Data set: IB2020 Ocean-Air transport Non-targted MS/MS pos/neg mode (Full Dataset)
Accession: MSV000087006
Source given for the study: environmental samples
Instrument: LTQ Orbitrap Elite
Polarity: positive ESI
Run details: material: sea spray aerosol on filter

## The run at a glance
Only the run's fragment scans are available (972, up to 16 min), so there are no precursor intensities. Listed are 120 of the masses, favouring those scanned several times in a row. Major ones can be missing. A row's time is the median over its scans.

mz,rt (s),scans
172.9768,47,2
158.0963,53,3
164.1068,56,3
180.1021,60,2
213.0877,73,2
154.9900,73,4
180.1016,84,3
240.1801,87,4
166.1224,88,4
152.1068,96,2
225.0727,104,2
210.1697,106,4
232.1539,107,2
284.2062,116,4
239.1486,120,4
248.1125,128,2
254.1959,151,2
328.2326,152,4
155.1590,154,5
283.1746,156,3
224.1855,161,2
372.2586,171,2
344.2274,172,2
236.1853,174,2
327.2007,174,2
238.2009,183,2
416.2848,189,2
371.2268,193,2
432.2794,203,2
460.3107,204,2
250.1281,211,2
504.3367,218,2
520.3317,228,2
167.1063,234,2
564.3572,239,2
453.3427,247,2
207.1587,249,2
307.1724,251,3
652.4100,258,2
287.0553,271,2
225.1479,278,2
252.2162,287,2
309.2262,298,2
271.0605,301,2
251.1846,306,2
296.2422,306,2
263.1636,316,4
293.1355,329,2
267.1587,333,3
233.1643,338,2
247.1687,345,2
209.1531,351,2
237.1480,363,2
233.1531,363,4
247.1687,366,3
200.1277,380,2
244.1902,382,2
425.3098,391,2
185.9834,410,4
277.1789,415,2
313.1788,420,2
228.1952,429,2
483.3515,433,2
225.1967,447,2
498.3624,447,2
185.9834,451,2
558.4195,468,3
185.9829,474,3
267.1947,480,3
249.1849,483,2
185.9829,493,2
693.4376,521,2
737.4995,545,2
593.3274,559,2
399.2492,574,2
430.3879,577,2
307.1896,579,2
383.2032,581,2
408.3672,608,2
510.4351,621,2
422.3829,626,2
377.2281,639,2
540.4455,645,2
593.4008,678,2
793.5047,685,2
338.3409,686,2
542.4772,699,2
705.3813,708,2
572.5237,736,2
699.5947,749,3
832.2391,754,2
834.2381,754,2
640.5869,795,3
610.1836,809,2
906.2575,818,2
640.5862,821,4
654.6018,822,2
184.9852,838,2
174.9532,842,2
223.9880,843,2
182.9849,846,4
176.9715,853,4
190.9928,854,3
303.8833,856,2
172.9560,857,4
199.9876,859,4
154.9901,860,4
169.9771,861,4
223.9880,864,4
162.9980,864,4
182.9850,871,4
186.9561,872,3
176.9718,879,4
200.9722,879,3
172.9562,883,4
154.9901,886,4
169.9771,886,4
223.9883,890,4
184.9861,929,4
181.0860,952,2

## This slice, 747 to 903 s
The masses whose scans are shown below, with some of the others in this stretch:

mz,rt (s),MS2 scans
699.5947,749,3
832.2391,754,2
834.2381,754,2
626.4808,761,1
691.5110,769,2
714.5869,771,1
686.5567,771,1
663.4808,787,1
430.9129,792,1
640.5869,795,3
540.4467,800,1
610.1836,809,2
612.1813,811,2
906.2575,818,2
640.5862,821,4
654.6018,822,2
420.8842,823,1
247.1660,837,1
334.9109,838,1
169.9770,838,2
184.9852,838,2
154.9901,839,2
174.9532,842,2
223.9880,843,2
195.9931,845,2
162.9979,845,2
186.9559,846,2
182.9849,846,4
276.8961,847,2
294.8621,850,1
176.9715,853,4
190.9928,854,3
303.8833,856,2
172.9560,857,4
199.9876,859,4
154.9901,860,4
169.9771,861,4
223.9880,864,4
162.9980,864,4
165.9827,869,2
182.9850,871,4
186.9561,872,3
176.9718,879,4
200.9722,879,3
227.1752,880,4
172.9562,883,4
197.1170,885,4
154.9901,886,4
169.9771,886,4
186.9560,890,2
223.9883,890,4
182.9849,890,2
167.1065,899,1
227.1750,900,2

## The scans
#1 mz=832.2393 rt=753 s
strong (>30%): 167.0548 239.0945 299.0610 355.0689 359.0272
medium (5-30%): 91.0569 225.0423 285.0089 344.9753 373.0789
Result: Reads as siloxane background ion. Confidence 0.95.

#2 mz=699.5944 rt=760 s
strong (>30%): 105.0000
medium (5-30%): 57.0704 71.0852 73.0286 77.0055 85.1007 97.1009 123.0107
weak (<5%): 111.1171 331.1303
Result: Best ion formula, uncertain: C42H83O5S+. Confidence 0.89.
Annotated peaks:
57.0704 C4H9+
71.0852 C5H11+
73.0286 C3H5O2+
77.0055 C2H5OS+
85.1007 C6H13+
97.1009 C7H13+
105.0000 C3H5O2S+
111.1171 C8H15+
123.0107 C3H7O3S+

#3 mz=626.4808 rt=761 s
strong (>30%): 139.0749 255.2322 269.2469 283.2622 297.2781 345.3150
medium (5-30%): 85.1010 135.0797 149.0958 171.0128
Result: By mass alone: 149.0958 C10H13O+, 139.0749 C8H11O2+, 135.0797 C9H11O+, 85.1010 C6H13+.

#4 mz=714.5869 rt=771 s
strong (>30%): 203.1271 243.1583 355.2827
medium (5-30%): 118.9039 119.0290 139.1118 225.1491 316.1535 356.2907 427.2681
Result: Ranked ion formulas (unconfirmed): C41H80NO8+, score 0.50. Top candidate: [M+H]+ of C41H79NO8. If C41H80NO8+: fragment formulas: 355.2827 C21H39O4+, 243.1583 C13H23O4+, 203.1271 C10H19O4+, 139.1118 C9H15O+.

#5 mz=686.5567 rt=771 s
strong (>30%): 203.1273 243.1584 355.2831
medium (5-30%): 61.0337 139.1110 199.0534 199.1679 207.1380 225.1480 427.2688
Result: By mass alone: 139.1110 C9H15O+. Ranked ion formulas (unconfirmed): C39H76NO8+, score 0.17.

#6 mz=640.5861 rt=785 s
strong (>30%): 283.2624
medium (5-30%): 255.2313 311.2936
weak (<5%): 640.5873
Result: Best ion formula, uncertain: C39H78NO5+.
Annotated peaks:
255.2313 C16H31O2+
283.2624 C18H35O2+
311.2936 C20H39O2+
640.5873 C39H78NO5+ precursor

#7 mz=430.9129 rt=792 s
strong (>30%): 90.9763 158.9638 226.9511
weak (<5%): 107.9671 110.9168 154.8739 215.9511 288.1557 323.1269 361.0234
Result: Reads as salt cluster ion. Confidence 0.84.

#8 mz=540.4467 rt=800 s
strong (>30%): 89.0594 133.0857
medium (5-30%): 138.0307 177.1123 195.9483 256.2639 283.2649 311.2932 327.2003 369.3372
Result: Tentatively CCCCCCCCCCCCCCOCCOCCOCCOCCOCCOCCOCCO or a related isomer (C28H58O8, [M+NH4]+). Confidence 0.51. Class: Organooxygen compounds.
Annotated peaks:
327.2003 C14H31O8+

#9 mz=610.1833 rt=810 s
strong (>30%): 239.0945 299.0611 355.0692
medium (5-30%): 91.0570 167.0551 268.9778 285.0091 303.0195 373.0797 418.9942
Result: Reads as siloxane background ion. Confidence 0.95.

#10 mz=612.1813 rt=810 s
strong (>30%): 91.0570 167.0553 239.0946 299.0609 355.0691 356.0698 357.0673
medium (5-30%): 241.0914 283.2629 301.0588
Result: Unknown.

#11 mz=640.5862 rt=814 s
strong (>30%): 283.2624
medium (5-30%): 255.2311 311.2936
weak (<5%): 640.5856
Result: Best ion formula, uncertain: C39H78NO5+.
Annotated peaks:
255.2311 C16H31O2+
283.2624 C18H35O2+
311.2936 C20H39O2+
640.5856 C39H78NO5+ precursor

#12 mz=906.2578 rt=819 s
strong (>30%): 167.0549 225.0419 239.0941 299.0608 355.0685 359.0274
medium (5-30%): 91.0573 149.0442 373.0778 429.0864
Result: Reads as siloxane background ion. Confidence 0.95.

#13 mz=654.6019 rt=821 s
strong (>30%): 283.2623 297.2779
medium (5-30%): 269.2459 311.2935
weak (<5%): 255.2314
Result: Best ion formula, uncertain: C40H80NO5+.
Annotated peaks:
269.2459 C17H33O2+
283.2623 C18H35O2+
297.2779 C19H37O2+
311.2935 C20H39O2+

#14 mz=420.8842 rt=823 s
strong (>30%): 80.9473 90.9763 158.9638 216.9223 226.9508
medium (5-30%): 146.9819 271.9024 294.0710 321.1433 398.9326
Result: Reads as inorganic or metal-containing ion. Confidence 0.80.

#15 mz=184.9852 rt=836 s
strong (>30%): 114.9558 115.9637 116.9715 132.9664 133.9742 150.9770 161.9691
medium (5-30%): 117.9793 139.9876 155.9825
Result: Reads as inorganic or metal-containing ion. Confidence 0.80.

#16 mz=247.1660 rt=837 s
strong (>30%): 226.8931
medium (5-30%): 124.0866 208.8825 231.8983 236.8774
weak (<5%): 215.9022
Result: Reads as inorganic or metal-containing ion. Confidence 0.80.

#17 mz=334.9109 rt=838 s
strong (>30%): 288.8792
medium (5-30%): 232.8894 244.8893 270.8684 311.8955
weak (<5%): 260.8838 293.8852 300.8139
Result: Reads as inorganic or metal-containing ion. Confidence 0.80.

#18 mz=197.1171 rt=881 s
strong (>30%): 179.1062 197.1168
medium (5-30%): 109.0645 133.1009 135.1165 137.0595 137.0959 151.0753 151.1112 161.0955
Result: Formula C11H16O3, ion [M+H]+. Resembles Loliolide (CC1(C)CC(O)CC2(C)OC(=O)C=C12) but not peak for peak; possibly an isomer. Class: Benzofurans.
Annotated peaks:
109.0645 C7H9O+ (loss of C4H8O2)
133.1009 C10H13+ (loss of CH2O2 + H2O)
135.1165 C10H15+ (loss of CH2O3)
137.0595 C8H9O2+ (loss of C3H8O)
137.0959 C9H13O+ (loss of C2H4O2)
151.0753 C9H11O2+ (loss of C2H6O)
151.1112 C10H15O+ (loss of CH2O2)
161.0955 C11H13O+ (loss of 2 H2O)
179.1062 C11H15O2+ (loss of H2O)
197.1168 C11H17O3+ precursor

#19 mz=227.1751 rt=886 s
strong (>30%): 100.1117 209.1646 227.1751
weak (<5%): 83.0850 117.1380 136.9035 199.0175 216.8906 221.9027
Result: Ion formula C12H23N2O2+; adduct and structure open. Confidence 1.00.
Annotated peaks:
100.1117 C6H14N+
209.1646 C12H21N2O+ (loss of H2O)
227.1751 C12H23N2O2+ precursor

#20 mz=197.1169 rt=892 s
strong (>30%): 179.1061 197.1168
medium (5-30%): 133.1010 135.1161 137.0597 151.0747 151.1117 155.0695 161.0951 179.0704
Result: Formula C11H16O3, ion [M+H]+. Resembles Loliolide (CC1(C)CC(O)CC2(C)OC(=O)C=C12) but not peak for peak; possibly an isomer. Belongs to Organoheterocyclic compounds > Benzofurans.
Annotated peaks:
133.1010 C10H13+ (loss of CH2O2 + H2O)
135.1161 C10H15+ (loss of CH2O3)
137.0597 C8H9O2+ (loss of C3H8O)
151.0747 C9H11O2+ (loss of C2H6O)
151.1117 C10H15O+ (loss of CH2O2)
161.0951 C11H13O+ (loss of 2 H2O)
179.1061 C11H15O2+ (loss of H2O)
197.1168 C11H17O3+ precursor

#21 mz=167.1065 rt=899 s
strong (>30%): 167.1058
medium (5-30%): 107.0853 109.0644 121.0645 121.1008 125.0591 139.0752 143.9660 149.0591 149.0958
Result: Ion C10H15O2+, likely [M+H]+ of C10H14O2; structure open. Confidence 0.94.
Chance of each structure for C10H14O2 [M+H]+:
Camphorquinone, CC12CCC(C(=O)C1=O)C2(C)C 0.06
Oxocamphor, CC1(C)C2CCC1(C=O)C(=O)C2 0.04
C=C(C)C1CC(=O)C2(C)OC2C1 0.04
6a-hydroxy-3,6-dimethyl-1,3,3a,4-tetrahydropentalen-2-one, CC1=CCC2C(C)C(=O)CC12O 0.03
something else 0.83
Annotated peaks:
107.0853 C8H11+ (loss of C2H4O2)
109.0644 C7H9O+ (loss of C3H6O)
121.0645 C8H9O+ (loss of C2H6O)
121.1008 C9H13+ (loss of CH2O2)
125.0591 C7H9O2+ (loss of C3H6)
139.0752 C8H11O2+ (loss of C2H4)
149.0958 C10H13O+ (loss of H2O)
167.1058 C10H15O2+ precursor

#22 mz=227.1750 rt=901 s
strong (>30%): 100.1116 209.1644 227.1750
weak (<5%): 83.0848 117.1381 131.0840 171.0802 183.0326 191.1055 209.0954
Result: Ion formula C12H23N2O2+; adduct and structure open. Confidence 1.00.
Annotated peaks:
100.1116 C6H14N+
209.1644 C12H21N2O+ (loss of H2O)
227.1750 C12H23N2O2+ precursor

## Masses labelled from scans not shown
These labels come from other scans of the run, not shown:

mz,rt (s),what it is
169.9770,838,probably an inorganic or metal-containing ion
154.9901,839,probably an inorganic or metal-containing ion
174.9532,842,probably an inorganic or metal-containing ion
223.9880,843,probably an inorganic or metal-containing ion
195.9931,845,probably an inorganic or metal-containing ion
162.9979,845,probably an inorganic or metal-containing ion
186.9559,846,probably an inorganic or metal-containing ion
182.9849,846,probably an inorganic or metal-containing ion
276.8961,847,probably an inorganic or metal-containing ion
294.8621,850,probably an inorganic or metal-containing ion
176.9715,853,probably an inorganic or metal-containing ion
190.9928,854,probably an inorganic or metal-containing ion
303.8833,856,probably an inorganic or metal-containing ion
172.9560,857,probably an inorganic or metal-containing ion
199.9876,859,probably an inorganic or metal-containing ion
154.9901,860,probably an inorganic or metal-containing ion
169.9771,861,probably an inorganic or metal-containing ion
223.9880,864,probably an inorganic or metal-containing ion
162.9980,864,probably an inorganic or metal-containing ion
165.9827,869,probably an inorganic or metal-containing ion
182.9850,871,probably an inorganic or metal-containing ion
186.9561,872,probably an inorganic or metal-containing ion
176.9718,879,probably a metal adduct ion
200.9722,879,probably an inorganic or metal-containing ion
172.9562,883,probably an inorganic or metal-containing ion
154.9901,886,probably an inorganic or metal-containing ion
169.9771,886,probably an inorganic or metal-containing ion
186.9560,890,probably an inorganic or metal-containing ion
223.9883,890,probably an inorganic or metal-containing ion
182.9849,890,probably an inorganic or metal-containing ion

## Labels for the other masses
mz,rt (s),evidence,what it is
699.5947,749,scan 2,tentatively C42H83O5S+
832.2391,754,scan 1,probably a siloxane background ion
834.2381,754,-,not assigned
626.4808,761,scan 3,not assigned
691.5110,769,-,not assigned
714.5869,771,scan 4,not assigned
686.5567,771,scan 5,not assigned
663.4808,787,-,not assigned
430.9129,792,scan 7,probably a salt cluster ion
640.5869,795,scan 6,tentatively C39H78NO5+
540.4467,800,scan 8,"tentatively CCCCCCCCCCCCCCOCCOCCOCCOCCOCCOCCOCCO or an isomer, C28H58O8 [M+NH4]+, usually a lab contaminant"
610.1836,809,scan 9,probably a siloxane background ion
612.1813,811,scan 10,not assigned
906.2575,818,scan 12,probably a siloxane background ion
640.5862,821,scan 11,tentatively C39H78NO5+
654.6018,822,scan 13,tentatively C40H80NO5+
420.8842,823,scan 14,probably an inorganic or metal-containing ion
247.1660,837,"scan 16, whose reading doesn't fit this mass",not assigned
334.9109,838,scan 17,probably an inorganic or metal-containing ion
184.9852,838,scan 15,probably an inorganic or metal-containing ion
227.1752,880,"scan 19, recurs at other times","C12H23N2O2+ (perhaps background, or a peak's tail)"
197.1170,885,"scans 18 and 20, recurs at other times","tentatively Loliolide or an isomer, C11H16O3 [M+H]+ (perhaps background, or a peak's tail)"
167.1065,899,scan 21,probably C10H14O2 [M+H]+
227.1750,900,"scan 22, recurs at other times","C12H23N2O2+ (perhaps background, or a peak's tail)"